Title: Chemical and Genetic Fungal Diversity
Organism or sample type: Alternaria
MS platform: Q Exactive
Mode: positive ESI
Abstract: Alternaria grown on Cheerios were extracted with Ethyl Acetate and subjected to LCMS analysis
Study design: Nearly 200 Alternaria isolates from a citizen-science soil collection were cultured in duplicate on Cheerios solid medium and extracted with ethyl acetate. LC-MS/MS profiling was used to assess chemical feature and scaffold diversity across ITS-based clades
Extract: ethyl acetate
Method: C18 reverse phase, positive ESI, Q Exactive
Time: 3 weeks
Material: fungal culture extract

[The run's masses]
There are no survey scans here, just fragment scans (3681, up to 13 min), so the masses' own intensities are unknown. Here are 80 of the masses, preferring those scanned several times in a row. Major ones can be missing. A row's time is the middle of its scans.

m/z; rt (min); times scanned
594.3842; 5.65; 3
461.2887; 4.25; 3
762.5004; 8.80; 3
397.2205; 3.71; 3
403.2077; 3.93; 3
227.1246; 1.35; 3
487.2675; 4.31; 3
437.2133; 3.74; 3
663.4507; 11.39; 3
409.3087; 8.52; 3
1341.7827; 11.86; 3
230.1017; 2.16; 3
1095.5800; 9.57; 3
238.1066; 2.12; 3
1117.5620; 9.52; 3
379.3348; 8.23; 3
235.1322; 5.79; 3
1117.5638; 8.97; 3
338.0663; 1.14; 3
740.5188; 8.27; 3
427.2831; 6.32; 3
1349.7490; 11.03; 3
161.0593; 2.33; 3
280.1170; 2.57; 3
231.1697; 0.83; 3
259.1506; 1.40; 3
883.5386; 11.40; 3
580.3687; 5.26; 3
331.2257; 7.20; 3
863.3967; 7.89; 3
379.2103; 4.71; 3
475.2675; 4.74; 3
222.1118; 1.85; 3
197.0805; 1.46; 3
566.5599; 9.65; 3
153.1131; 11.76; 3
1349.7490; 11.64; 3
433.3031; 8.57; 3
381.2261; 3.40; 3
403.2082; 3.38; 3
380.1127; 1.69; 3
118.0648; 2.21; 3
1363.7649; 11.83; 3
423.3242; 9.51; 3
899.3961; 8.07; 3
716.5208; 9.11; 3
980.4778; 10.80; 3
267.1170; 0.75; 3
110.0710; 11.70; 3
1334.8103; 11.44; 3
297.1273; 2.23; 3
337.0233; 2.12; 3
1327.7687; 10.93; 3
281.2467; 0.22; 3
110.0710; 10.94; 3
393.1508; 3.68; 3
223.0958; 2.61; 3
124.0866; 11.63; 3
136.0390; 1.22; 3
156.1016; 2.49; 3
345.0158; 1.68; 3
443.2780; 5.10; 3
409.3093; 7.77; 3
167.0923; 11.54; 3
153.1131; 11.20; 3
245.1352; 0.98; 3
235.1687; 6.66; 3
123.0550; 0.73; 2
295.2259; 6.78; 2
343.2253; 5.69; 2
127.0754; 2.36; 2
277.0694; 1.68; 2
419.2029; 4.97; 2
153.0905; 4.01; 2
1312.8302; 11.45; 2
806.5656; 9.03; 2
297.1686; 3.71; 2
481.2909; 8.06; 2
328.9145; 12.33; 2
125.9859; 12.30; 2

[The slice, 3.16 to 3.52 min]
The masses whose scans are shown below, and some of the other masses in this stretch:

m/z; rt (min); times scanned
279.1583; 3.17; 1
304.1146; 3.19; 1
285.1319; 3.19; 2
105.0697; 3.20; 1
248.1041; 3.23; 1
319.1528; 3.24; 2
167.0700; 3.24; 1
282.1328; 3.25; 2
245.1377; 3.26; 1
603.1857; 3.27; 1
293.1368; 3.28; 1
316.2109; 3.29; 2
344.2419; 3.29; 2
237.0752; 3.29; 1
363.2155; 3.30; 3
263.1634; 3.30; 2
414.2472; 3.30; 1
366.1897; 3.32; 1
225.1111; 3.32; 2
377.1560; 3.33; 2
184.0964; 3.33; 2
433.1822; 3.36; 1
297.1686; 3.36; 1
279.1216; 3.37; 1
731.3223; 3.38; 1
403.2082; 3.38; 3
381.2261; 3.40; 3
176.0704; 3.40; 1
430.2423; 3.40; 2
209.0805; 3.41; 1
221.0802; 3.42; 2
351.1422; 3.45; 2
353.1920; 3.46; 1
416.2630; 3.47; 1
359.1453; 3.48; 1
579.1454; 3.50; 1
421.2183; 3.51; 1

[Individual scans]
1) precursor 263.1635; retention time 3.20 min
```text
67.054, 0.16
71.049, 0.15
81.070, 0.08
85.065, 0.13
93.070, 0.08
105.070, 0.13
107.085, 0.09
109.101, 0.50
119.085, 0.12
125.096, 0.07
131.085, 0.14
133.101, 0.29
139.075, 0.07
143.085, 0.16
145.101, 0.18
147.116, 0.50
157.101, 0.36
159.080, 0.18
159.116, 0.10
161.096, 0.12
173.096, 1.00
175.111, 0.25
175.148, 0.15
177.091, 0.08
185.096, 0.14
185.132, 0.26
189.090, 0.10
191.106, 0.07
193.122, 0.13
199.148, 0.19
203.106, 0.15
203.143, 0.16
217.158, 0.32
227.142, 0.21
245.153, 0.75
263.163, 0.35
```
Ion formula C16H23O3+; adduct and structure open.
Annotated peaks:
- 263.163 C16H23O3+ precursor
- 245.153 C16H21O2+ (loss of H2O)
- 227.142 C16H19O+ (loss of 2 H2O)
- 217.158 C15H21O+ (loss of CH2O2)
- 203.143 C14H19O+ (loss of C2H4O2)
- 203.106 C13H15O2+ (loss of C3H8O)
- 199.148 C15H19+ (loss of CH2O2 + H2O)
- 193.122 C12H17O2+ (loss of C4H6O)
- 191.106 C12H15O2+ (loss of C4H8O)
- 189.090 C12H13O2+ (loss of C4H10O)
- 185.132 C14H17+ (loss of C2H6O3)
- 185.096 C13H13O+
- 177.091 C11H13O2+ (loss of C5H10O)
- 175.148 C13H19+ (loss of C3H4O3)
- 175.111 C12H15O+ (loss of C4H8O2)
- 173.096 C12H13O+ (loss of C4H10O2)
- 161.096 C11H13O+ (loss of C5H10O2)
- 159.116 C12H15+ (loss of C4H8O3)
- 159.080 C11H11O+ (loss of C5H12O2)
- 157.101 C12H13+ (loss of C4H10O3)
- 147.116 C11H15+ (loss of C5H8O3)
- 145.101 C11H13+ (loss of C5H10O3)
- 143.085 C11H11+ (loss of C5H12O3)
- 139.075 C8H11O2+ (loss of C8H12O)
- 133.101 C10H13+ (loss of C6H10O3)
- 131.085 C10H11+ (loss of C6H12O3)
- 125.096 C8H13O+ (loss of C8H10O2)
- 119.085 C9H11+ (loss of C7H12O3)
- 109.101 C8H13+ (loss of C8H10O3)
- 107.085 C8H11+ (loss of C8H12O3)
- 105.070 C8H9+ (loss of C8H14O3)
- 93.070 C7H9+ (loss of C9H14O3)
- 85.065 C5H9O+ (loss of C11H14O2)
- 81.070 C6H9+ (loss of C10H14O3)
- 71.049 C4H7O+ (loss of C12H16O2)
- 67.054 C5H7+ (loss of C11H16O3)

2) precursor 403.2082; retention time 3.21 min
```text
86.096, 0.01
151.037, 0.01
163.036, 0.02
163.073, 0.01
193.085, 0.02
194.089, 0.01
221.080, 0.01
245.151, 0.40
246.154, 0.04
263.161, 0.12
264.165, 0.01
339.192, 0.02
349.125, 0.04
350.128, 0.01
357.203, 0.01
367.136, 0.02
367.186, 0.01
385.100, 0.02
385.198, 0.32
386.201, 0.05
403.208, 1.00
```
C21H32NaO6+; most likely C21H32O6 as [M+Na]+. No structure assigned.
Annotated peaks:
- 403.208 C21H32NaO6+ precursor
- 385.198 C21H30NaO5+ (loss of H2O)
- 339.192 C20H28NaO3+ (loss of CH2O2 + H2O)
- 263.161 C14H24NaO3+ (loss of C7H8O3)
- 245.151 C14H22NaO2+ (loss of C7H10O4)
- 163.036 C7H8NaO3+

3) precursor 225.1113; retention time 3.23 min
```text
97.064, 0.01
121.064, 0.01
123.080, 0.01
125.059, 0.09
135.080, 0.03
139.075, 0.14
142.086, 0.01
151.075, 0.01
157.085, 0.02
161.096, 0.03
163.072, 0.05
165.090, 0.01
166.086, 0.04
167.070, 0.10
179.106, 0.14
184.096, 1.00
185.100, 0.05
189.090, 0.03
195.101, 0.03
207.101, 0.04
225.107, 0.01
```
C12H17O4+; most likely C12H16O4 as [M+H]+. No structure assigned. Much of the strong signal is not assigned to this ion.

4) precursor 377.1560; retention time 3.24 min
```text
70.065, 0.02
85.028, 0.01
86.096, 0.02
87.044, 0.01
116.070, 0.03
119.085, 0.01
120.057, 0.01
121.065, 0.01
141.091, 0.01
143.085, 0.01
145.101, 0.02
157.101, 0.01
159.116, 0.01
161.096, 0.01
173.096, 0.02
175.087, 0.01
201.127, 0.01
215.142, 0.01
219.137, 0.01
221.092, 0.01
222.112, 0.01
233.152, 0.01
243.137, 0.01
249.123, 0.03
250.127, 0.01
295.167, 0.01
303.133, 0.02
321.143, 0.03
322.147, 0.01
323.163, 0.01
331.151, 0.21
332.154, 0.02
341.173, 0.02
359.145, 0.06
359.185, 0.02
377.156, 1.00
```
Best ion formula, uncertain: C18H26NaO7+.
Annotated peaks:
- 377.156 C18H26NaO7+ precursor
- 359.145 C18H24NaO6+ (loss of H2O)
- 331.151 C17H24NaO5+ (loss of CH2O2)
- 243.137 C16H19O2+
- 233.152 C13H22NaO2+ (loss of C5H4O5)
- 215.142 C15H19O+ (loss of C3H7NaO6)
- 201.127 C14H17O+ (loss of C4H9NaO6)
- 173.096 C12H13O+
- 161.096 C11H13O+
- 159.116 C12H15+
- 157.101 C12H13+
- 145.101 C11H13+
- 121.065 C8H9O+
- 87.044 C4H7O2+
- 85.028 C4H5O2+

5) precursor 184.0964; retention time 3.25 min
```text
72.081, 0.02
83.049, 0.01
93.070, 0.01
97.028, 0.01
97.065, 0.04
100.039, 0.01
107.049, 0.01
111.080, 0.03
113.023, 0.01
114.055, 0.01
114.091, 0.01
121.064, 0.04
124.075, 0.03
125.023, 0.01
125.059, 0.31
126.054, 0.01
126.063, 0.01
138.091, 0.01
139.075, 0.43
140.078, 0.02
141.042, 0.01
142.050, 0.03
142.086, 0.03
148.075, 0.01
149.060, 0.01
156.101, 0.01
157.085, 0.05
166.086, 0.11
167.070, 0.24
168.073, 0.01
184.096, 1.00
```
Ion formula C9H14NO3+; adduct and structure open.
Annotated peaks:
- 184.096 C9H14NO3+ precursor
- 167.070 C9H11O3+ (loss of NH3)
- 166.086 C9H12NO2+ (loss of H2O)
- 157.085 C8H13O3+ (loss of HCN)
- 142.086 C7H12NO2+ (loss of C2H2O)
- 142.050 C6H8NO3+ (loss of C3H6)
- 139.075 C8H11O2+ (loss of CH3NO)
- 125.059 C7H9O2+ (loss of C2H5NO)
- 124.075 C7H10NO+ (loss of C2H4O2)
- 121.064 C8H9O+ (loss of CH5NO2)
- 111.080 C7H11O+ (loss of C2H3NO2)
- 97.065 C6H9O+ (loss of C3H5NO2)
- 72.081 C4H10N+ (loss of C5H4O3)

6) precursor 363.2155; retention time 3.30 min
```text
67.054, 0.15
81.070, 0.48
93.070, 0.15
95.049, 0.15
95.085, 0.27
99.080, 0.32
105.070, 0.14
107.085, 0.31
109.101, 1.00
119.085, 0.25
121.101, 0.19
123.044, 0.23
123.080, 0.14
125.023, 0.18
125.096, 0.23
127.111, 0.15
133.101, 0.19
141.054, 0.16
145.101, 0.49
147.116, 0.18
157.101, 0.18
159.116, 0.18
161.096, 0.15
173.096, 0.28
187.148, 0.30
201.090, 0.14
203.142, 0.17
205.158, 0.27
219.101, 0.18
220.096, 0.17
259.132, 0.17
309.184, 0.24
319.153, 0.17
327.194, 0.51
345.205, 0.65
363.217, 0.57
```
Ion formula C21H31O5+; adduct and structure open.
Annotated peaks:
- 363.217 C21H31O5+ precursor
- 345.205 C21H29O4+ (loss of H2O)
- 327.194 C21H27O3+ (loss of 2 H2O)
- 319.153 C18H23O5+ (loss of C3H8)
- 309.184 C21H25O2+ (loss of 3 H2O)
- 259.132 C16H19O3+ (loss of C5H12O2)
- 219.101 C13H15O3+ (loss of C8H16O2)
- 205.158 C14H21O+ (loss of C7H10O4)
- 203.142 C14H19O+ (loss of C7H12O4)
- 201.090 C13H13O2+ (loss of C8H18O3)
- 187.148 C14H19+ (loss of C7H12O5)
- 173.096 C12H13O+ (loss of C9H18O4)
- 161.096 C11H13O+
- 159.116 C12H15+
- 157.101 C12H13+
- 147.116 C11H15+
- 145.101 C11H13+
- 141.054 C7H9O3+
- 133.101 C10H13+
- 127.111 C8H15O+
- 125.096 C8H13O+
- 125.023 C6H5O3+
- 123.080 C8H11O+
- 123.044 C7H7O2+
- 121.101 C9H13+
- 119.085 C9H11+
- 109.101 C8H13+
- 107.085 C8H11+
- 105.070 C8H9+
- 99.080 C6H11O+
- 95.085 C7H11+
- 95.049 C6H7O+
- 93.070 C7H9+
- 81.070 C6H9+
- 67.054 C5H7+

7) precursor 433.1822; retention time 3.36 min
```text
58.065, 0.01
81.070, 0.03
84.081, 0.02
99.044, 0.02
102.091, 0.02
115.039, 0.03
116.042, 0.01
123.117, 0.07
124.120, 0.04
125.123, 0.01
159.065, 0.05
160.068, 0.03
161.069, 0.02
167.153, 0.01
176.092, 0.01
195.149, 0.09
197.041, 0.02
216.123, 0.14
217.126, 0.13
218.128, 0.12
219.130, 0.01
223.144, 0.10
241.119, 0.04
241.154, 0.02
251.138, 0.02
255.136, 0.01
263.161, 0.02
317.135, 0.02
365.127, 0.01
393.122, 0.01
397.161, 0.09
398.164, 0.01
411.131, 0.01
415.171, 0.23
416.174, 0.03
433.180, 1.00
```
Best ion formula, uncertain: C21H30NaO8+.
Annotated peaks:
- 433.180 C21H30NaO8+ precursor
- 415.171 C21H28NaO7+ (loss of H2O)
- 317.135 C16H22NaO5+ (loss of C5H8O3)
- 263.161 C14H24NaO3+ (loss of C7H6O5)
- 255.136 C15H20NaO2+ (loss of C6H10O6)
- 241.119 C14H18NaO2+ (loss of C7H12O6)
- 197.041 C7H10NaO5+
- 159.065 C7H11O4+
- 123.117 C9H15+
- 115.039 C5H7O3+
- 99.044 C5H7O2+
- 81.070 C6H9+

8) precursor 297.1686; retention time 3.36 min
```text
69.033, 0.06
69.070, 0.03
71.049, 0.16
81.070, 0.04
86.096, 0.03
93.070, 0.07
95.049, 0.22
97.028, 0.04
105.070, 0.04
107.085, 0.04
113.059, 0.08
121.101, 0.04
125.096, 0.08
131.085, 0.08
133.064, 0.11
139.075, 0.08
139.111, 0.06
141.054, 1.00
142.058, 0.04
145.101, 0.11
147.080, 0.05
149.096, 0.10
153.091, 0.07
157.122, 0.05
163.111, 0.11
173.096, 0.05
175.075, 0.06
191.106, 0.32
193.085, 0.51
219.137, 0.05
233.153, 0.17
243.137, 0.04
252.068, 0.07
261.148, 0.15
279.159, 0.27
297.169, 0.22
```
Ion formula C16H25O5+; adduct and structure open.
Annotated peaks:
- 297.169 C16H25O5+ precursor
- 279.159 C16H23O4+ (loss of H2O)
- 261.148 C16H21O3+ (loss of 2 H2O)
- 243.137 C16H19O2+ (loss of 3 H2O)
- 233.153 C15H21O2+ (loss of CH2O2 + H2O)
- 219.137 C14H19O2+ (loss of C2H6O3)
- 193.085 C11H13O3+ (loss of C5H12O2)
- 191.106 C12H15O2+ (loss of C4H10O3)
- 163.111 C11H15O+ (loss of C5H10O4)
- 157.122 C9H17O2+ (loss of C7H8O3)
- 153.091 C9H13O2+ (loss of C7H12O3)
- 149.096 C10H13O+ (loss of C6H12O4)
- 147.080 C10H11O+ (loss of C6H14O4)
- 145.101 C11H13+ (loss of C5H12O5)
- 141.054 C7H9O3+ (loss of C9H16O2)
- 139.111 C9H15O+ (loss of C7H10O4)
- 139.075 C8H11O2+ (loss of C8H14O3)
- 133.064 C9H9O+ (loss of C7H16O4)
- 131.085 C10H11+ (loss of C6H14O5)
- 125.096 C8H13O+ (loss of C8H12O4)
- 121.101 C9H13+ (loss of C7H12O5)
- 113.059 C6H9O2+ (loss of C10H16O3)
- 107.085 C8H11+ (loss of C8H14O5)
- 105.070 C8H9+ (loss of C8H16O5)
- 95.049 C6H7O+
- 93.070 C7H9+
- 71.049 C4H7O+
- 69.033 C4H5O+

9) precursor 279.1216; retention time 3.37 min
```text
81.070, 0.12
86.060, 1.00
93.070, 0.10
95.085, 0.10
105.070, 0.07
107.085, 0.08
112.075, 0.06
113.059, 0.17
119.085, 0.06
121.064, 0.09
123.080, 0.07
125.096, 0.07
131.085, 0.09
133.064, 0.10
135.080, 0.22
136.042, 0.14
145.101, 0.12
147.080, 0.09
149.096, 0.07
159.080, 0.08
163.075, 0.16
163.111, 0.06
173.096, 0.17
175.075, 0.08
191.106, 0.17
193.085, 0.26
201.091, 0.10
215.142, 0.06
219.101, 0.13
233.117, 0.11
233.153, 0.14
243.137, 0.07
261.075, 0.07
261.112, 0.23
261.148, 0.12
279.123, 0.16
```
C15H19O5+; most likely C15H18O5 as [M+H]+. No structure assigned.
Annotated peaks:
- 279.123 C15H19O5+ precursor
- 261.112 C15H17O4+ (loss of H2O)
- 233.117 C14H17O3+ (loss of CH2O2)
- 219.101 C13H15O3+ (loss of C2H4O2)
- 201.091 C13H13O2+ (loss of C2H6O3)
- 193.085 C11H13O3+ (loss of C4H6O2)
- 191.106 C12H15O2+ (loss of C3H4O3)
- 175.075 C11H11O2+ (loss of C4H8O3)
- 173.096 C12H13O+ (loss of C3H6O4)
- 163.111 C11H15O+ (loss of C4H4O4)
- 163.075 C10H11O2+ (loss of C5H8O3)
- 159.080 C11H11O+ (loss of C4H8O4)
- 149.096 C10H13O+ (loss of C5H6O4)
- 147.080 C10H11O+ (loss of C5H8O4)
- 145.101 C11H13+ (loss of C4H6O5)
- 135.080 C9H11O+ (loss of C6H8O4)
- 133.064 C9H9O+ (loss of C6H10O4)
- 131.085 C10H11+ (loss of C5H8O5)
- 125.096 C8H13O+ (loss of C7H6O4)
- 123.080 C8H11O+ (loss of C7H8O4)
- 121.064 C8H9O+ (loss of C7H10O4)
- 119.085 C9H11+ (loss of C6H8O5)
- 113.059 C6H9O2+ (loss of C9H10O3)
- 107.085 C8H11+ (loss of C7H8O5)
- 105.070 C8H9+ (loss of C7H10O5)
- 95.085 C7H11+ (loss of C8H8O5)
- 93.070 C7H9+ (loss of C8H10O5)
- 81.070 C6H9+ (loss of C9H10O5)

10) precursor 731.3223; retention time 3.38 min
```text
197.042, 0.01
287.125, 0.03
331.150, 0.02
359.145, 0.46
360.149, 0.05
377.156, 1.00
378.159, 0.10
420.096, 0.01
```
Best ion formula, uncertain: C36H52NaO14+.
Annotated peaks:
- 377.156 C18H26NaO7+
- 359.145 C18H24NaO6+

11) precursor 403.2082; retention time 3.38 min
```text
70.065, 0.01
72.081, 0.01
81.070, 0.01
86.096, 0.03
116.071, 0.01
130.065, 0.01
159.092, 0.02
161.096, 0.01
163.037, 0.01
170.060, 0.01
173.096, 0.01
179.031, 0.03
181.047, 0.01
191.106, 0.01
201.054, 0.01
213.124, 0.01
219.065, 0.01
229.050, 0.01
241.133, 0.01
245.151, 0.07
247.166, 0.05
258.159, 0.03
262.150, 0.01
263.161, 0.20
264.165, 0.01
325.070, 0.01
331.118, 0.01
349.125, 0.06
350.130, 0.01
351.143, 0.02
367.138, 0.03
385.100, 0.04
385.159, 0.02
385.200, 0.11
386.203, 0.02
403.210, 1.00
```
Low-mass fragments fit 159.092 C10H11N2+, 130.065 C9H8N+, 116.071 C5H10NO2+, 86.096 C5H12N+, 72.081 C4H10N+. No formula scored well. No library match.

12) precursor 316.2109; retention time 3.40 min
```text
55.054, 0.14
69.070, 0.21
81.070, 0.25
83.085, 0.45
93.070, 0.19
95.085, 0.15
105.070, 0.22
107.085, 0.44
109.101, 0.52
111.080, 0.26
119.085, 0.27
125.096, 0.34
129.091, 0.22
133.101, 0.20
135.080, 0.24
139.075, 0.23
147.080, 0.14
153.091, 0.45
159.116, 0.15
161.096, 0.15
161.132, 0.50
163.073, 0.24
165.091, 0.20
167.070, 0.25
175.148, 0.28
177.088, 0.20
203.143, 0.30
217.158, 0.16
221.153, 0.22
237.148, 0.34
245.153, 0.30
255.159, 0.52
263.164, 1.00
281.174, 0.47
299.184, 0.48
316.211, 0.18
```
Ion formula C16H30NO5+; adduct and structure open.
Annotated peaks:
- 316.211 C16H30NO5+ precursor
- 299.184 C16H27O5+ (loss of NH3)
- 281.174 C16H25O4+ (loss of H2O + NH3)
- 263.164 C16H23O3+ (loss of 2 H2O + NH3)
- 255.159 C14H23O4+ (loss of C2H7NO)
- 245.153 C16H21O2+
- 237.148 C14H21O3+
- 221.153 C14H21O2+
- 217.158 C15H21O+
- 203.143 C14H19O+
- 175.148 C13H19+
- 167.070 C9H11O3+
- 165.091 C10H13O2+
- 161.132 C12H17+
- 161.096 C11H13O+
- 159.116 C12H15+
- 153.091 C9H13O2+ (loss of C7H17NO3)
- 147.080 C10H11O+
- 139.075 C8H11O2+ (loss of C8H19NO3)
- 135.080 C9H11O+
- 133.101 C10H13+
- 129.091 C7H13O2+ (loss of C9H17NO3)
- 125.096 C8H13O+ (loss of C8H17NO4)
- 119.085 C9H11+
- 111.080 C7H11O+
- 109.101 C8H13+
- 107.085 C8H11+
- 105.070 C8H9+
- 95.085 C7H11+
- 93.070 C7H9+
- 83.085 C6H11+
- 81.070 C6H9+
- 69.070 C5H9+
- 55.054 C4H7+

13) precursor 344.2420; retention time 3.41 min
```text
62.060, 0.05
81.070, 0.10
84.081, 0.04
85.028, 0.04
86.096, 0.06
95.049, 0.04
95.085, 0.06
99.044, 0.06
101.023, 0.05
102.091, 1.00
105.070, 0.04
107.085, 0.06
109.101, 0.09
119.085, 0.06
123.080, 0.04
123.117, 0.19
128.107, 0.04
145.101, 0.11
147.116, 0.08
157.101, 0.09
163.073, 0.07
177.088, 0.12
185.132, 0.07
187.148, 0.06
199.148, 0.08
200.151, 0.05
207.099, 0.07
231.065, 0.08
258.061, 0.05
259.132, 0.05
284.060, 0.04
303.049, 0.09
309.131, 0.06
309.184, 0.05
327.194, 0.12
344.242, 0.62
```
C18H34NO5+; most likely C18H33NO5 as [M+H]+. No structure assigned. A better scan would help confirm this.
Annotated peaks:
- 344.242 C18H34NO5+ precursor
- 199.148 C15H19+
- 187.148 C14H19+
- 185.132 C14H17+
- 157.101 C12H13+
- 147.116 C11H15+
- 145.101 C11H13+
- 128.107 C7H14NO+
- 123.117 C9H15+
- 123.080 C8H11O+
- 119.085 C9H11+
- 109.101 C8H13+
- 107.085 C8H11+
- 105.070 C8H9+
- 102.091 C5H12NO+
- 101.023 C4H5O3+
- 99.044 C5H7O2+
- 95.085 C7H11+
- 95.049 C6H7O+
- 86.096 C5H12N+
- 85.028 C4H5O2+
- 84.081 C5H10N+
- 81.070 C6H9+
- 62.060 C2H8NO+
Possible structures for C18H33NO5 [M+H]+ (probability):
- CC(C)OC(=O)CCC(=O)OCCN1C(C)(C)CC(O)CC1(C)C (in silico) (7%)
- COC(C)C(=O)CCC(=O)OCCN1C(C)(C)CC(O)CC1(C)C (5%)
- CCCOC(=O)CCC(=O)OCCN1C(C)(C)CC(O)CC1(C)C (in silico) (4%)
- other (84%)

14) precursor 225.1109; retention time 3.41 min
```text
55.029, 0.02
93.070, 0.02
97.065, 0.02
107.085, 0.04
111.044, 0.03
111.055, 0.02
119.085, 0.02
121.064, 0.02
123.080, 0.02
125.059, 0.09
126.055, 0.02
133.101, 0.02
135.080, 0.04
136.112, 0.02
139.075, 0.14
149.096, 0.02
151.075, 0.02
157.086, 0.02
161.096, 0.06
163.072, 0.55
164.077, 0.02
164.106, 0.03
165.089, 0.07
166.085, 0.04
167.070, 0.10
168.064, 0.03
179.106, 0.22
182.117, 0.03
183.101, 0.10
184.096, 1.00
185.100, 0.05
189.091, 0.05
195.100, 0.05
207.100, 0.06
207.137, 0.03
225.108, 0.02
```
Ion formula C12H17O4+; adduct and structure open. A better scan would help confirm this. Much of the strong signal is not assigned to this ion.

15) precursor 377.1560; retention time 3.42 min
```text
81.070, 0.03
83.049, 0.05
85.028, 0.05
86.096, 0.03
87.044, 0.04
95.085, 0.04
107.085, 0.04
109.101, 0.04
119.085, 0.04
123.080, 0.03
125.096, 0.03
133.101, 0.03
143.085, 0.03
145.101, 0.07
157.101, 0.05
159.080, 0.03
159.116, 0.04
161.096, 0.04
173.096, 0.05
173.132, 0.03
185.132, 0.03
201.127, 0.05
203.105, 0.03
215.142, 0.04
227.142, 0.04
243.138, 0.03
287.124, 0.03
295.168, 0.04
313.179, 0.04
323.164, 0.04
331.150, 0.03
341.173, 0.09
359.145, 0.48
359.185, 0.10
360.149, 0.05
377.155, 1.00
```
C18H26NaO7+; most likely C18H26O7 as [M+Na]+. No structure assigned.
Annotated peaks:
- 377.155 C18H26NaO7+ precursor
- 359.145 C18H24NaO6+ (loss of H2O)
- 331.150 C17H24NaO5+ (loss of CH2O2)
- 287.124 C15H20NaO4+ (loss of C3H6O3)
- 243.138 C16H19O2+
- 227.142 C16H19O+
- 215.142 C15H19O+ (loss of C3H7NaO6)
- 203.105 C13H15O2+ (loss of C5H11NaO5)
- 201.127 C14H17O+ (loss of C4H9NaO6)
- 185.132 C14H17+ (loss of C4H9NaO7)
- 173.132 C13H17+
- 173.096 C12H13O+
- 161.096 C11H13O+
- 159.116 C12H15+
- 159.080 C11H11O+
- 157.101 C12H13+
- 145.101 C11H13+
- 143.085 C11H11+
- 133.101 C10H13+
- 125.096 C8H13O+
- 123.080 C8H11O+
- 119.085 C9H11+
- 109.101 C8H13+
- 107.085 C8H11+
- 95.085 C7H11+
- 87.044 C4H7O2+
- 85.028 C4H5O2+
- 83.049 C5H7O+
- 81.070 C6H9+

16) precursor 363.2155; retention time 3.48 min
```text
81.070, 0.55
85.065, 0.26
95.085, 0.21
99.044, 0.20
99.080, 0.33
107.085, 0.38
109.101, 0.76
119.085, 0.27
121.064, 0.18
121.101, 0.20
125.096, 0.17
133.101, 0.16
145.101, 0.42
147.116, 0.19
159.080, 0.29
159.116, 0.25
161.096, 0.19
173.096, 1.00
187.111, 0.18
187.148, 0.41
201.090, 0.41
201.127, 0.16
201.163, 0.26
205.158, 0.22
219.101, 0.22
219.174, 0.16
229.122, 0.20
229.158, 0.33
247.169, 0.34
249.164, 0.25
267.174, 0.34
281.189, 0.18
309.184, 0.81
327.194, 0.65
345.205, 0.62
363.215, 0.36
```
Ion formula C21H31O5+; adduct and structure open.
Annotated peaks:
- 363.215 C21H31O5+ precursor
- 345.205 C21H29O4+ (loss of H2O)
- 327.194 C21H27O3+ (loss of 2 H2O)
- 309.184 C21H25O2+ (loss of 3 H2O)
- 281.189 C20H25O+
- 267.174 C19H23O+
- 249.164 C19H21+
- 247.169 C16H23O2+ (loss of C5H8O3)
- 229.158 C16H21O+ (loss of C5H10O4)
- 229.122 C15H17O2+ (loss of C6H14O3)
- 219.174 C15H23O+ (loss of C6H8O4)
- 219.101 C13H15O3+ (loss of C8H16O2)
- 205.158 C14H21O+ (loss of C7H10O4)
- 201.163 C15H21+ (loss of C6H10O5)
- 201.127 C14H17O+ (loss of C7H14O4)
- 201.090 C13H13O2+ (loss of C8H18O3)
- 187.148 C14H19+ (loss of C7H12O5)
- 187.111 C13H15O+ (loss of C8H16O4)
- 173.096 C12H13O+ (loss of C9H18O4)
- 161.096 C11H13O+
- 159.116 C12H15+
- 159.080 C11H11O+
- 147.116 C11H15+
- 145.101 C11H13+
- 133.101 C10H13+
- 125.096 C8H13O+
- 121.101 C9H13+
- 121.064 C8H9O+
- 119.085 C9H11+
- 109.101 C8H13+
- 107.085 C8H11+
- 99.080 C6H11O+
- 99.044 C5H7O2+
- 95.085 C7H11+
- 85.065 C5H9O+
- 81.070 C6H9+

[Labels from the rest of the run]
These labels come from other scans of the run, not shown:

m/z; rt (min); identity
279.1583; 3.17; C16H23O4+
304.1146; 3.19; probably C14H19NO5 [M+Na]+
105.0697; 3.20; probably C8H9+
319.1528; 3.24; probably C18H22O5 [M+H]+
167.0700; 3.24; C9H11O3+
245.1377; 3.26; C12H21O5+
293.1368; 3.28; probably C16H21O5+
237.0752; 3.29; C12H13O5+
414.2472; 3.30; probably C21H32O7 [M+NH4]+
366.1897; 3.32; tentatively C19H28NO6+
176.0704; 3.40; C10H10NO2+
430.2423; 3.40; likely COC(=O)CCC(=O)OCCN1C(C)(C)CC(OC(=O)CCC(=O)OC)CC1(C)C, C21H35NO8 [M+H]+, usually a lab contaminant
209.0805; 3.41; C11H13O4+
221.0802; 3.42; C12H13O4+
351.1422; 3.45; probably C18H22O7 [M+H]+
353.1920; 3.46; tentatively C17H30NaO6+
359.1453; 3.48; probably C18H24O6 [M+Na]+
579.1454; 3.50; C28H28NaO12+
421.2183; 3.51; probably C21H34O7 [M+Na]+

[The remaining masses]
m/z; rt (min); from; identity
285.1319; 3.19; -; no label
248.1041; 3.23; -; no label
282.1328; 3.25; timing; probably [M+H]+ of the molecule that gives 304.1146 (C14H19NO5)
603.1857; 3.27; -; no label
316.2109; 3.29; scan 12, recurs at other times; C16H30NO5+ (perhaps background, or a peak's tail)
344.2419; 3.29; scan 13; probably C18H33NO5 [M+H]+
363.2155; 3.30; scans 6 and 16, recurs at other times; C21H31O5+ (perhaps background, or a peak's tail)
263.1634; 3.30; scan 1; C16H23O3+
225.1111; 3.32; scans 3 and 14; probably C12H16O4 [M+H]+ (the spectrum may be mixed)
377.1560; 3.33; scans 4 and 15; probably C18H26O7 [M+Na]+
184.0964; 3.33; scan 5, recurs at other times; C9H14NO3+ (perhaps background, or a peak's tail)
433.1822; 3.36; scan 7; tentatively C21H30NaO8+
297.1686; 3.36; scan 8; C16H25O5+
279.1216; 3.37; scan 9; probably C15H18O5 [M+H]+
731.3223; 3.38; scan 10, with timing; probably [2M+Na]+ of the molecule that gives 377.1560 (C18H26O7)
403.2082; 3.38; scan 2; probably C21H32O6 [M+Na]+
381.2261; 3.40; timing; probably [M+H]+ of the molecule that gives 403.2082 (C21H32O6)
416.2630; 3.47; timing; probably [M+NH4]+ of the molecule that gives 421.2183 (C21H34O7)

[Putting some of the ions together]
- At 3.19 min, 2 masses probably come from one molecule, C14H19NO5: 304.1146 [M+Na]+ and 282.1328 [M+H]+.
- At 3.33 min, 2 masses probably come from one molecule, C18H26O7: 377.1560 [M+Na]+ and 731.3223 [2M+Na]+.
- At 3.38 min, 2 masses probably come from one molecule, C21H32O6: 403.2082 [M+Na]+ and 381.2261 [M+H]+.
- At 3.51 min, 2 masses probably come from one molecule, C21H34O7: 421.2183 [M+Na]+ and 416.2630 [M+NH4]+.